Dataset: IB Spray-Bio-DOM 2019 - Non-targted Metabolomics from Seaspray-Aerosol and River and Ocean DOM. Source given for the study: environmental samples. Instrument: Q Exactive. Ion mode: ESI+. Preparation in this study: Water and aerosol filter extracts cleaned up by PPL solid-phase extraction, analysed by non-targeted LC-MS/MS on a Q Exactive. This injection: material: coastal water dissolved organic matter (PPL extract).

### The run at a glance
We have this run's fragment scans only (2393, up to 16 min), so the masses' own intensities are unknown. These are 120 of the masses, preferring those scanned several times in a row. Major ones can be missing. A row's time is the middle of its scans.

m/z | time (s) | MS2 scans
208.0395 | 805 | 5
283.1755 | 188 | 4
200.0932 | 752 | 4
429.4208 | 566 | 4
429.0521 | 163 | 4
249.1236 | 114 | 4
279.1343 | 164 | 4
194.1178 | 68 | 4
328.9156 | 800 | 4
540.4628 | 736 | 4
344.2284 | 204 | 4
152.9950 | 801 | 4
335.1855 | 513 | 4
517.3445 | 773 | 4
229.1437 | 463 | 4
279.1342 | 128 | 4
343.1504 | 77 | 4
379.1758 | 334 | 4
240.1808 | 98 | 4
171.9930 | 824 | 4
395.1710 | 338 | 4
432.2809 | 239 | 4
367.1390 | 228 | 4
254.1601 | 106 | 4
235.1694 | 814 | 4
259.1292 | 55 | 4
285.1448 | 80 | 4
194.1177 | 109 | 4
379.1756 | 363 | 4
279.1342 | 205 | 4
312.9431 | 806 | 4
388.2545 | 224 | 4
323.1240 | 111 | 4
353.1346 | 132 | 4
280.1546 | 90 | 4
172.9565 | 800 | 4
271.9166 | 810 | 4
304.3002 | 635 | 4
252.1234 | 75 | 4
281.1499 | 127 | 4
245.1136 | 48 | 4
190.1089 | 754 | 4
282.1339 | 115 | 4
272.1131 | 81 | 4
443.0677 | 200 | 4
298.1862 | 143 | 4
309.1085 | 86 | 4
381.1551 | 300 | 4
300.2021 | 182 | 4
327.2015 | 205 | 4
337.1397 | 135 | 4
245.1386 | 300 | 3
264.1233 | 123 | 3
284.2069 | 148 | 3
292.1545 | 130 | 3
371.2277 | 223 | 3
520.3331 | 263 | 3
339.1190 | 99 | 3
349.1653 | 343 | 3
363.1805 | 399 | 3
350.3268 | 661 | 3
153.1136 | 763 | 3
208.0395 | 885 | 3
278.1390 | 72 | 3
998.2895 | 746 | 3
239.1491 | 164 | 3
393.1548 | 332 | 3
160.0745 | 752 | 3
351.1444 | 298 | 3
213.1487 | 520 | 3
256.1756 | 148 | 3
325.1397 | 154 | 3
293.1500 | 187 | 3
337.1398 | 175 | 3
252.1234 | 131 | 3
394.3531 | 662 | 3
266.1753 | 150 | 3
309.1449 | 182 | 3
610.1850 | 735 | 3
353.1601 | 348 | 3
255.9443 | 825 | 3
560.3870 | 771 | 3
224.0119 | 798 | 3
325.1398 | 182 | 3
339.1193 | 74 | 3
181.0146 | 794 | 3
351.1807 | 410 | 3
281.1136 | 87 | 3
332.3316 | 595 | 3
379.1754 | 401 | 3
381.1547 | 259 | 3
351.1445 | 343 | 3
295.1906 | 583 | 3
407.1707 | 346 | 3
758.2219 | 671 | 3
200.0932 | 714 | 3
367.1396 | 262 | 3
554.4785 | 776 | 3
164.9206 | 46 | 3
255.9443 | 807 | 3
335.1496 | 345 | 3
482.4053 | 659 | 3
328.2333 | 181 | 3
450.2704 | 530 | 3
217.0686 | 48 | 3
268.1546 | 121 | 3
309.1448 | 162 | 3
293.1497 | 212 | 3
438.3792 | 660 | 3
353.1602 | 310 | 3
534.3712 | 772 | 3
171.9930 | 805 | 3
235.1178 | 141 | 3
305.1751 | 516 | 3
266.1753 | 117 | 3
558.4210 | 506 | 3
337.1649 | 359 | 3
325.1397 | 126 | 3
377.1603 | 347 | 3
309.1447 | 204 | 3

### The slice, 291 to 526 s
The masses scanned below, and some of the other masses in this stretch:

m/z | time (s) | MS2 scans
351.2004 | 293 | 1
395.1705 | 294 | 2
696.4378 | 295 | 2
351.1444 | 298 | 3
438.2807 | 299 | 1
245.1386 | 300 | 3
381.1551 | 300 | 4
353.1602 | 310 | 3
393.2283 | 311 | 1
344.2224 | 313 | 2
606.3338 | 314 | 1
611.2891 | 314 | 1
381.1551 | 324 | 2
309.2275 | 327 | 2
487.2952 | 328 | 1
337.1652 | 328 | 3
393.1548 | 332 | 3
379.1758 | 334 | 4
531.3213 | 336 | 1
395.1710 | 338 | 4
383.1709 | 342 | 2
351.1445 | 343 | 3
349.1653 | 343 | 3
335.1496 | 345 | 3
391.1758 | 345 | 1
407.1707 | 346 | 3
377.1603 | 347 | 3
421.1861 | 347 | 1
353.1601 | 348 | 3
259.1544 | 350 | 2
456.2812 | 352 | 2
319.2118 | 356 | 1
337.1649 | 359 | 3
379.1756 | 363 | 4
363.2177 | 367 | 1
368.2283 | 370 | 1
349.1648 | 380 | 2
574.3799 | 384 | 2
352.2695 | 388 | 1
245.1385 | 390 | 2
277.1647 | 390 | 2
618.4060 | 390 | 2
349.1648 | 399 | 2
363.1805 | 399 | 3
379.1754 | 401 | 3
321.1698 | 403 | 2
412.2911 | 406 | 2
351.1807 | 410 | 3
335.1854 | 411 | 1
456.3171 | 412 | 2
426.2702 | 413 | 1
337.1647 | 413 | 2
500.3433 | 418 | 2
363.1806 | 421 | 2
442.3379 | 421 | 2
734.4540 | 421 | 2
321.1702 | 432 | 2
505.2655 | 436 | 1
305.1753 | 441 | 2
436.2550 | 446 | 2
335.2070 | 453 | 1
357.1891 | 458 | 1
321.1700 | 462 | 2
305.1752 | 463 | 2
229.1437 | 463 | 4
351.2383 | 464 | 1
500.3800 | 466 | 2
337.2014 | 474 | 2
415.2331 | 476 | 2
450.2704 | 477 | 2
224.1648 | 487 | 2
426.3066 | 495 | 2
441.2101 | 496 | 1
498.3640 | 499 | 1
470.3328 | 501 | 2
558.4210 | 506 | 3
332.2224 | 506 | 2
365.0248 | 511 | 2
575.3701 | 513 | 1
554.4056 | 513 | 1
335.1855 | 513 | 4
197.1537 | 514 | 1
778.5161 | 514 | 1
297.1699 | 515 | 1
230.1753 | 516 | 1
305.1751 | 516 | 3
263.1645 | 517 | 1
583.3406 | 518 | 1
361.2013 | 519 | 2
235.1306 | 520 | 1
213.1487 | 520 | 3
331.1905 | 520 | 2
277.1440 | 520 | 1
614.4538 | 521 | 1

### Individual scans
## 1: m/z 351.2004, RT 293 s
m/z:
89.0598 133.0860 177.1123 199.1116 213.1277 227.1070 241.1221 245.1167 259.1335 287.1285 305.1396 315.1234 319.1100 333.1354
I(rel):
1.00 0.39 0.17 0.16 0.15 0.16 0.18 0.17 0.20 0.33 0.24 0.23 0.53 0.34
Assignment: Small ions: 133.0860 C6H13O3+, 89.0598 C4H9O2+. Commonly read as 133.0860 (polyethylene glycol unit), 89.0598 (polyethylene glycol unit), though other structures fit. No confident formula. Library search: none.

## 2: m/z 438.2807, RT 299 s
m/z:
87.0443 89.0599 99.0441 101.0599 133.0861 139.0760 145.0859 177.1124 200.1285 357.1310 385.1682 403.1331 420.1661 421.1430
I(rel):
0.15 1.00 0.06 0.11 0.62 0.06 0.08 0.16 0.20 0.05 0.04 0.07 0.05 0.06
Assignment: Small ions: 145.0859 C7H13O3+, 133.0861 C6H13O3+, 101.0599 C5H9O2+, 89.0599 C4H9O2+, 87.0443 C4H7O2+. Commonly read as 133.0861 (polyethylene glycol unit), 89.0599 (polyethylene glycol unit), though other structures fit. No confident formula. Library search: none.

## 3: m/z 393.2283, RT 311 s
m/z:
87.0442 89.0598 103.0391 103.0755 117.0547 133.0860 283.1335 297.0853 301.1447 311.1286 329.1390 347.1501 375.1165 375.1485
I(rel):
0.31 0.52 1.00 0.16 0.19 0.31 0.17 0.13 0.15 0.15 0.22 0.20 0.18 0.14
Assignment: Small ions: 133.0860 C6H13O3+, 117.0547 C5H9O3+, 103.0391 C4H7O3+, 89.0598 C4H9O2+, 87.0442 C4H7O2+. Commonly read as 133.0860 (polyethylene glycol unit), 89.0598 (polyethylene glycol unit), though other structures fit. No confident formula. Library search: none.

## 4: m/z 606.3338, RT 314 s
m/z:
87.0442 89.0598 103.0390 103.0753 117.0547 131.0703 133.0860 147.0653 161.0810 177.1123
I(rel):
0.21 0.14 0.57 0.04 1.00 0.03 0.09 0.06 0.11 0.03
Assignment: [M+NH4]+ of C25H48O15, probably COC(=O)COCCOCCOCCOCCOCCOCCOCCOCCOCCOCCOCC(=O)O. Class: Carboxylic acids and derivatives.
Structure candidates for C25H48O15 [M+NH4]+, most likely first:
  COC(=O)COCCOCCOCCOCCOCCOCCOCCOCCOCCOCCOCC(=O)O 0.71
  something else 0.29

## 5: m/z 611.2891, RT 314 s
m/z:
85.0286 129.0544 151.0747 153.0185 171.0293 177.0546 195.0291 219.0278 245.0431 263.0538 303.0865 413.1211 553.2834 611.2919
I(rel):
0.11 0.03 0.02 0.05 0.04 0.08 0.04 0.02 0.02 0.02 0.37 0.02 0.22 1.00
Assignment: Comes out with scan 4, and together they fit one molecule, C25H48O15, as [M+NH4]+ there and [M+Na]+ here. That would make the ion C25H48NaO15+.

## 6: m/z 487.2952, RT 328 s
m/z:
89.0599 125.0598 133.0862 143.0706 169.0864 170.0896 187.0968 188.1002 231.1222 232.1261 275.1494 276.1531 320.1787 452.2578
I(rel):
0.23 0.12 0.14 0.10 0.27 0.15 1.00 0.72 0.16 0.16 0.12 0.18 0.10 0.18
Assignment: Neutral losses: H2O + NH3 to 452.2578. Likely formula C21H40O11 ([M+NH4]+, ion C21H44NO11+). What was isolated is the M+1 isotope of that ion.

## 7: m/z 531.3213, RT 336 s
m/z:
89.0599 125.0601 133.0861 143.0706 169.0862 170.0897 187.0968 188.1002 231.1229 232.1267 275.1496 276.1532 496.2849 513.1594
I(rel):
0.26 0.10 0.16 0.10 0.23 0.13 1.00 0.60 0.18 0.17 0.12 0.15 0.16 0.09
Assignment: Neutral losses: H2O + NH3 to 496.2849. Likely formula C23H44O12 ([M+NH4]+, ion C23H48NO12+). What was isolated is the M+1 isotope of that ion.

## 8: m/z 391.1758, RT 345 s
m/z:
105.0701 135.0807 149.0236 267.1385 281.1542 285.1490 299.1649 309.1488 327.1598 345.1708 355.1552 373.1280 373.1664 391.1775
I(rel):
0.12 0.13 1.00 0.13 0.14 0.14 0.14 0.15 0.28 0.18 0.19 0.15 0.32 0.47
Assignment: Neutral losses: H2O to 373.1664, 2 H2O to 355.1552, CH2O2 to 345.1708, CH2O2 + H2O to 327.1598. Likely formula C21H26O7 ([M+H]+, ion C21H27O7+).
Structure candidates for C21H26O7 [M+H]+, most likely first:
  Salvinorin B, COC(=O)C1CC(O)C(=O)C2C1(C)CCC1C(=O)OC(c3ccoc3)CC12C 0.24
  C=C1CC23CC1(O)CCC2C12C=COC(O1)C(C)(C(=O)OC)C2C3C(=O)OC 0.10
  CCOC(=O)C1CC(O)CC2C1C1CC3(OC(c4ccoc4)CC23C)C(=O)O1 0.06
  something else 0.60

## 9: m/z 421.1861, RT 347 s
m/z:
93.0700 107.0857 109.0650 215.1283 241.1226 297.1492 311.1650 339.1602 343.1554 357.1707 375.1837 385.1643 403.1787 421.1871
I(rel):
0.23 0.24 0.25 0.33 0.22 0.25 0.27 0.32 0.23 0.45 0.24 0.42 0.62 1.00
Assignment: Neutral losses: 2 H2O to 385.1643, CH2O2 + H2O to 357.1707, C6H12O6 to 241.1226. Likely formula C22H28O8 ([M+H]+, ion C22H29O8+).

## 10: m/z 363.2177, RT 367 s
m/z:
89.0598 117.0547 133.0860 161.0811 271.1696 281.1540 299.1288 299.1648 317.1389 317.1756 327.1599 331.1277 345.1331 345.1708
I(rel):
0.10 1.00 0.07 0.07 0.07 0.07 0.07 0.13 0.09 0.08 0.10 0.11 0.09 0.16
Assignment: Best ion formula, uncertain: C21H31O5+. This scan alone may not settle the call.
Structure candidates for C21H30O5 [M+H]+, most likely first:
  CC12CCC(=O)C=C1CCC1C2C(=O)CC2(C)C1CCC2(O)C(O)CO 0.10
  something else 0.90

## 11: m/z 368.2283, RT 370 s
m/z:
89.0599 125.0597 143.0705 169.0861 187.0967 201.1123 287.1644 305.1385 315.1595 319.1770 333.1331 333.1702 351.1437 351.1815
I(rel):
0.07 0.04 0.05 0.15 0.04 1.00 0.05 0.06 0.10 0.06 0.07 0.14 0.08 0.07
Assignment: [M+NH4]+ of C16H30O8; a weak lead is O=C(O)CCCCCCC(=O)OCCOCCOCCOCCO or something close to it.

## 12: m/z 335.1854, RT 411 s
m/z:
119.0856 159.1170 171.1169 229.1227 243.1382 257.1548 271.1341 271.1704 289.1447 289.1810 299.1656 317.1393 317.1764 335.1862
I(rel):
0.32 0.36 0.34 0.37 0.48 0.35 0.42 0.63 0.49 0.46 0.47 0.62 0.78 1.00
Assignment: Neutral losses: CH2O2 to 289.1810, C2H6O to 289.1447, CH2O2 + H2O to 271.1704. The ion is C19H27O5+.

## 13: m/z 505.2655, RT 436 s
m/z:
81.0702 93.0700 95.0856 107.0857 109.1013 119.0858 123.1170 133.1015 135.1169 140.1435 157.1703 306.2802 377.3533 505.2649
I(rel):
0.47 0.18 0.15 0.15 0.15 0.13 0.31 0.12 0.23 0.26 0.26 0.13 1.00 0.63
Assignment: Small ions: 157.1703 C9H21N2+, 140.1435 C9H18N+, 135.1169 C10H15+, 123.1170 C9H15+, 81.0702 C6H9+. No confident formula. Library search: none.

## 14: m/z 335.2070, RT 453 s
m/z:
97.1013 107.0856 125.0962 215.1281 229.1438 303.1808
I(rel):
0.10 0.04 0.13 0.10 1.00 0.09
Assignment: [M+H]+ of C16H30O7; a weak lead is O=C(O)CCCCCCCCC(=O)OCCOCCOCCO or something close to it.
Structure candidates for C16H30O7 [M+H]+, most likely first:
  O=C(O)CCCCCCCCC(=O)OCCOCCOCCO 0.37
  COC(=O)CCCCCCCC(=O)OCCOCCOCCO (in silico) 0.06
  something else 0.57

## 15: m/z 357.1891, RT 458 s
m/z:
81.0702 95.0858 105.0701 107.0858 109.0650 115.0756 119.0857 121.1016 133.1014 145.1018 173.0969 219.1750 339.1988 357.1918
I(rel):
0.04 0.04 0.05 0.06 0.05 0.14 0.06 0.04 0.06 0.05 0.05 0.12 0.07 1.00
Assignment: Comes out with scan 14, and the two masses fit one molecule, C16H30O7, as [M+H]+ there and [M+Na]+ here. From this scan alone: Small ions: 133.1014 C10H13+, 119.0857 C9H11+, 115.0756 C6H11O2+, 107.0858 C8H11+, 105.0701 C8H9+. No confident formula. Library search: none.

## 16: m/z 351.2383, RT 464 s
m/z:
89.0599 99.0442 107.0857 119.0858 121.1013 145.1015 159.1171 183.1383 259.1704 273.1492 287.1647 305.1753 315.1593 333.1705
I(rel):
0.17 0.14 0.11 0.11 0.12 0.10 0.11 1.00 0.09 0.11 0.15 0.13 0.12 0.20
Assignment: Likely formula C17H34O7 ([M+H]+, ion C17H35O7+).

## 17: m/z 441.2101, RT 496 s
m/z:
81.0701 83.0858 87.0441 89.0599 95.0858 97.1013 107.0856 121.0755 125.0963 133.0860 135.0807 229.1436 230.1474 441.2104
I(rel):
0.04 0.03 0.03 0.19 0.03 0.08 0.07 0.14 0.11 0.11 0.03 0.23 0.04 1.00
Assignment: Best ion formula, uncertain: C20H34NaO9+.

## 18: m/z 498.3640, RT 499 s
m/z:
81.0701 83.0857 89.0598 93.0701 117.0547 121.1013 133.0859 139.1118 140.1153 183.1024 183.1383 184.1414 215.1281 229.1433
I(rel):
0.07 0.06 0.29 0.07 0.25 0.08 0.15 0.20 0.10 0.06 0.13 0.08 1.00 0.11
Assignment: Likely formula C24H48O9 ([M+NH4]+, ion C24H52NO9+).

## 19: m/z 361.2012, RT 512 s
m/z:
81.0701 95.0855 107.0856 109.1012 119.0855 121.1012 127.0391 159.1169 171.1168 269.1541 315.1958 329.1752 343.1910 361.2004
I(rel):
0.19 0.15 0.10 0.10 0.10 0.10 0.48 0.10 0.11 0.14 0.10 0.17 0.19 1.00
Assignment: The ion is C21H29O5+.

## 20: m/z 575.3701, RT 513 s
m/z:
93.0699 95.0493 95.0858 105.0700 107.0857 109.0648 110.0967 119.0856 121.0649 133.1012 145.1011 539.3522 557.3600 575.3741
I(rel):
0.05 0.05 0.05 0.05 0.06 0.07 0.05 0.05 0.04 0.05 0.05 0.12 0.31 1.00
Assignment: Neutral losses: H2O to 557.3600. Small ions: 133.1012 C10H13+, 109.0648 C7H9O+, 107.0857 C8H11+, 95.0858 C7H11+, 93.0699 C7H9+. No confident formula. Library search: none.

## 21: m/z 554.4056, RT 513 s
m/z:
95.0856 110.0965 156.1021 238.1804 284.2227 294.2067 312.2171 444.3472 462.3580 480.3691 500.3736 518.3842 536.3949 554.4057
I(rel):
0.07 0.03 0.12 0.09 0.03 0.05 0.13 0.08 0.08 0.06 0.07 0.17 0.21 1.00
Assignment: Likely formula C31H55NO7 ([M+H]+, ion C31H56NO7+).

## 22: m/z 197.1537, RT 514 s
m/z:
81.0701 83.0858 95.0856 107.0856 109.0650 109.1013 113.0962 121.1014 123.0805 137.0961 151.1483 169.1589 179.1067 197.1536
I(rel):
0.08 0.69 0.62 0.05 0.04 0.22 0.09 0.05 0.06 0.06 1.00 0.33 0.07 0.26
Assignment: The ion is C12H21O2+.

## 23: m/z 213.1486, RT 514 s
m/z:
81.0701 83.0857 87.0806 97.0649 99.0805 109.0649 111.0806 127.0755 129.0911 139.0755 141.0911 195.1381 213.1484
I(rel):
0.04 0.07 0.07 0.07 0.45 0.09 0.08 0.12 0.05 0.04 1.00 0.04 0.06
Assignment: The ion is C12H21O3+.

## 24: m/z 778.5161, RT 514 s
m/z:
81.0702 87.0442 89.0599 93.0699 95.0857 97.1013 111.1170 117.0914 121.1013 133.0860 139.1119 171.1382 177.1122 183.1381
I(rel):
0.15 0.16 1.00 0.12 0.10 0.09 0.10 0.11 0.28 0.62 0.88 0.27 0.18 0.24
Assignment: Likely formula C36H72O16 ([M+NH4]+, ion C36H76NO16+).

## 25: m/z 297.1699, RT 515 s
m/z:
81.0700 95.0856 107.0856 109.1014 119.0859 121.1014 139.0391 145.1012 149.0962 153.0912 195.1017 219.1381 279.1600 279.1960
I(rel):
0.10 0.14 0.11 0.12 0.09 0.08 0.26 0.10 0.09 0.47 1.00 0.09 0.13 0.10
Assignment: Likely formula C16H24O5 ([M+H]+, ion C16H25O5+).

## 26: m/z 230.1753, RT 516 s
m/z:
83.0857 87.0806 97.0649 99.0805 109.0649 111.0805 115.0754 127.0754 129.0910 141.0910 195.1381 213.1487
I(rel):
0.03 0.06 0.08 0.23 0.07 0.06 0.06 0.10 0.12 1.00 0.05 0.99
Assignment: Likely formula C12H20O3 ([M+NH4]+, ion C12H24NO3+).

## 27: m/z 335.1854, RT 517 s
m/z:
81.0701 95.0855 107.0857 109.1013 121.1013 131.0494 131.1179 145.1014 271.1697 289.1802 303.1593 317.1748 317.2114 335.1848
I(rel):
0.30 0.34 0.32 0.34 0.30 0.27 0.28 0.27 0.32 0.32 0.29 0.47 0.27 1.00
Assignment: The ion is C19H27O5+.

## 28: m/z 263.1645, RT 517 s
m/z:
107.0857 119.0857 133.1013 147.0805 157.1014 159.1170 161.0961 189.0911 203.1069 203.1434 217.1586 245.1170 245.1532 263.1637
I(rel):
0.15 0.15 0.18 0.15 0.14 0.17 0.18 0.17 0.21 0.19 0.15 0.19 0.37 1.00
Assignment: The ion is C16H23O3+.

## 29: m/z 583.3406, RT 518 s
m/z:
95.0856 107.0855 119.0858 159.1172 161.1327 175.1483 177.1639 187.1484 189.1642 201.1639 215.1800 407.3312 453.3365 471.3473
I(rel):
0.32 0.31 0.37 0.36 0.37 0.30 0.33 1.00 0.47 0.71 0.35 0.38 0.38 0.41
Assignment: Small ions: 161.1327 C12H17+, 159.1172 C12H15+, 119.0858 C9H11+, 107.0855 C8H11+, 95.0856 C7H11+. Candidate ion formulas, none certain: C31H52O8P+, score 0.25. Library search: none.

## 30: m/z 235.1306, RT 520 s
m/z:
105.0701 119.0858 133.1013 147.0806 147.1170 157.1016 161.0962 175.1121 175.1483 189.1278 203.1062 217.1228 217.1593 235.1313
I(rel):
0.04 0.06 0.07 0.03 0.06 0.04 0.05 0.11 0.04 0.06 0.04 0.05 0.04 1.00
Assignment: Elutes with scan 26, and together they fit one molecule, C12H20O3, as [M+NH4]+ there and [M+Na]+ here. That would make the ion C12H20NaO3+.

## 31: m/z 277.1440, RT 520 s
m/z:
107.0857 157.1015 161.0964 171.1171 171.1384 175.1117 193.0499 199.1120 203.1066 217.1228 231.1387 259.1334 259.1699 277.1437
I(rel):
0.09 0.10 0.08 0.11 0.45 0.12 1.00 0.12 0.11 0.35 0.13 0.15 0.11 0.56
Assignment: The ion is C16H21O4+.

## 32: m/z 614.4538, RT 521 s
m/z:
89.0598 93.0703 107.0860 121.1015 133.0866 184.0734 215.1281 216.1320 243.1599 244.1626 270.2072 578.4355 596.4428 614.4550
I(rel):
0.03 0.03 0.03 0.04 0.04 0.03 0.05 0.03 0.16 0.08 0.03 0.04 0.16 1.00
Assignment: Neutral losses: H2O to 596.4428. Best ion formula, uncertain: C36H60N3O5+.

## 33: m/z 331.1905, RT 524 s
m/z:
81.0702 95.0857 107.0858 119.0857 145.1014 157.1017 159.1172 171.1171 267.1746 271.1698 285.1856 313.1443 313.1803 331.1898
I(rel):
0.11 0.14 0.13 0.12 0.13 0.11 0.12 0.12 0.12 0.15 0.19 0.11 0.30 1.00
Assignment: The ion is C20H27O4+.

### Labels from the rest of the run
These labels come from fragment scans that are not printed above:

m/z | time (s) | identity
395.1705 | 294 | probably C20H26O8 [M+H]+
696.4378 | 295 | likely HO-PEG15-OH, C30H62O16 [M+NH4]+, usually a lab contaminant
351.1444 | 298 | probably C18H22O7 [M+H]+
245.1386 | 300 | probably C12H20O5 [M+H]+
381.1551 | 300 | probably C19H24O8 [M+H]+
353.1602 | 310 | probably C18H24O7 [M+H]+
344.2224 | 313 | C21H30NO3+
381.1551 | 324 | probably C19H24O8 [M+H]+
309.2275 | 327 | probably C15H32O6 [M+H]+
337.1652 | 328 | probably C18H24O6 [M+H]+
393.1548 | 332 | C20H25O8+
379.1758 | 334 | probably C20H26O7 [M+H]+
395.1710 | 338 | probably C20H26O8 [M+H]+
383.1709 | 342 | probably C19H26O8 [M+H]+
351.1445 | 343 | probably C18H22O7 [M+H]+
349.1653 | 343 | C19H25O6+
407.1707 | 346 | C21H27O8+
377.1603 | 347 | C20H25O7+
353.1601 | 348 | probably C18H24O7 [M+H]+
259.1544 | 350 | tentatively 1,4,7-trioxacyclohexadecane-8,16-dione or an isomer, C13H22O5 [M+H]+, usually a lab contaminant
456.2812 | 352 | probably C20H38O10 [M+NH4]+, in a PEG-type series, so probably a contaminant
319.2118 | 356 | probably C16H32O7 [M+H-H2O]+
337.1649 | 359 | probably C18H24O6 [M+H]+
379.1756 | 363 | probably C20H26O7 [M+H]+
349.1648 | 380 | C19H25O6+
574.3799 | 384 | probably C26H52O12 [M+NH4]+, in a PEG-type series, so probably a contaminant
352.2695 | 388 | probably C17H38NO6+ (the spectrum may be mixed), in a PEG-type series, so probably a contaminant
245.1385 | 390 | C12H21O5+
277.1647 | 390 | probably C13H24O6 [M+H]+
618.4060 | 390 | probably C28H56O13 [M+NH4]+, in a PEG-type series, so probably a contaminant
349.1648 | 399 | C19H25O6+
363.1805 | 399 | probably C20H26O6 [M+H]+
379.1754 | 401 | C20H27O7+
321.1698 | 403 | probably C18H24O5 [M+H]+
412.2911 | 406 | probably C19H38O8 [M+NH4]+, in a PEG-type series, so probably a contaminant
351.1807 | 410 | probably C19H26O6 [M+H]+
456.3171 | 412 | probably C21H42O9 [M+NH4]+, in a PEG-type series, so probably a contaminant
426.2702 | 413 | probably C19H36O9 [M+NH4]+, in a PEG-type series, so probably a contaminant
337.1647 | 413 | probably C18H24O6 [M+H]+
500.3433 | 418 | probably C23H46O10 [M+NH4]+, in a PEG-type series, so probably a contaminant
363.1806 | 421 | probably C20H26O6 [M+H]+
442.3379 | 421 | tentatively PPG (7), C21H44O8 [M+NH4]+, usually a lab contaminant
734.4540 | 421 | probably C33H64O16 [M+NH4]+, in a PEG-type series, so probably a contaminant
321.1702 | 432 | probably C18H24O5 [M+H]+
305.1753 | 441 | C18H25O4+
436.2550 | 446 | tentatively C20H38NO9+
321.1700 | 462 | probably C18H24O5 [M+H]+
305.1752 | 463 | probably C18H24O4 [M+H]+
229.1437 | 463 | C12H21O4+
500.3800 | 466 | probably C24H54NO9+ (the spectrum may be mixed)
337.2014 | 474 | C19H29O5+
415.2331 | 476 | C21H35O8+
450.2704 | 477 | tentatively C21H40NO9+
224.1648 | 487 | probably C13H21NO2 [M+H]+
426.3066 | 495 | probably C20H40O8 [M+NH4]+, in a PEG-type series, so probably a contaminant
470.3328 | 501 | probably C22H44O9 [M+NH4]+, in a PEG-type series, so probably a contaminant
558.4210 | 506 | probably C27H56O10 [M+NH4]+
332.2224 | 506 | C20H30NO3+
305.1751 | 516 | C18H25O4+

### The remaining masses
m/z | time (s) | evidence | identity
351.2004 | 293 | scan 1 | unknown
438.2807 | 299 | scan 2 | unknown
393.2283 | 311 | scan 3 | unknown
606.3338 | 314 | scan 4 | likely COC(=O)COCCOCCOCCOCCOCCOCCOCCOCCOCCOCCOCC(=O)O, C25H48O15 [M+NH4]+, usually a lab contaminant
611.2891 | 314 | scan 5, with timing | probably [M+Na]+ of the molecule that gives 606.3338 (C25H48O15), usually a lab contaminant
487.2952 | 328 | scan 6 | perhaps an isotope peak of C21H44NO11+
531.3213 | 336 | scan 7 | perhaps an isotope peak of C23H48NO12+
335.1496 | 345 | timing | probably [M+H-H2O]+ of the molecule that gives 353.1601 (C18H24O7)
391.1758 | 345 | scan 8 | probably C21H26O7 [M+H]+
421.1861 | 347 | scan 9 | probably C22H28O8 [M+H]+
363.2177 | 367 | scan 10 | tentatively C21H31O5+
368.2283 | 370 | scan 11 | tentatively O=C(O)CCCCCCC(=O)OCCOCCOCCOCCO or an isomer, C16H30O8 [M+NH4]+, usually a lab contaminant
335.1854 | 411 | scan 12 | C19H27O5+
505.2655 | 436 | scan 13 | unknown
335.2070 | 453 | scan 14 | tentatively O=C(O)CCCCCCCCC(=O)OCCOCCOCCO or an isomer, C16H30O7 [M+H]+, usually a lab contaminant
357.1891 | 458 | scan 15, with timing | probably [M+Na]+ of the molecule that gives 335.2070 (tentatively O=C(O)CCCCCCCCC(=O)OCCOCCOCCO or an isomer), usually a lab contaminant
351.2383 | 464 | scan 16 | probably C17H34O7 [M+H]+
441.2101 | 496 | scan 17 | tentatively C20H34NaO9+
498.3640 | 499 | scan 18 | probably C24H48O9 [M+NH4]+
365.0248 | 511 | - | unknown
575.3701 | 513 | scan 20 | unknown
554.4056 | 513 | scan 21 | probably C31H55NO7 [M+H]+
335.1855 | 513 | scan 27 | C19H27O5+
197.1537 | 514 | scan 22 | C12H21O2+
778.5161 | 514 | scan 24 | probably C36H72O16 [M+NH4]+, in a PEG-type series, so probably a contaminant
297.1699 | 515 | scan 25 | probably C16H24O5 [M+H]+
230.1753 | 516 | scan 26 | probably C12H20O3 [M+NH4]+
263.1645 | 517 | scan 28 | C16H23O3+
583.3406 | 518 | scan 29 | unknown
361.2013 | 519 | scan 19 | C21H29O5+
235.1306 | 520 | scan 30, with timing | probably [M+Na]+ of the molecule that gives 230.1753 (C12H20O3)
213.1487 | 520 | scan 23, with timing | probably [M+H]+ of the molecule that gives 230.1753 (C12H20O3)
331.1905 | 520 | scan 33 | C20H27O4+
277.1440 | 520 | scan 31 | C16H21O4+
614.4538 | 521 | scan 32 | tentatively C36H60N3O5+

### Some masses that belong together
- At 314 s, 2 masses probably come from one molecule, likely COC(=O)COCCOCCOCCOCCOCCOCCOCCOCCOCCOCCOCC(=O)O (C25H48O15), usually a lab contaminant: 606.3338 [M+NH4]+ and 611.2891 [M+Na]+.
- At 348 s, 2 masses probably come from one molecule, C18H24O7: 353.1601 [M+H]+ and 335.1496 [M+H-H2O]+.
- At 453 s, 2 masses probably come from one molecule, tentatively O=C(O)CCCCCCCCC(=O)OCCOCCOCCO or an isomer (C16H30O7), usually a lab contaminant: 335.2070 [M+H]+ and 357.1891 [M+Na]+.
- At 516 s, 3 masses probably come from one molecule, C12H20O3: 230.1753 [M+NH4]+, 213.1487 [M+H]+ and 235.1306 [M+Na]+.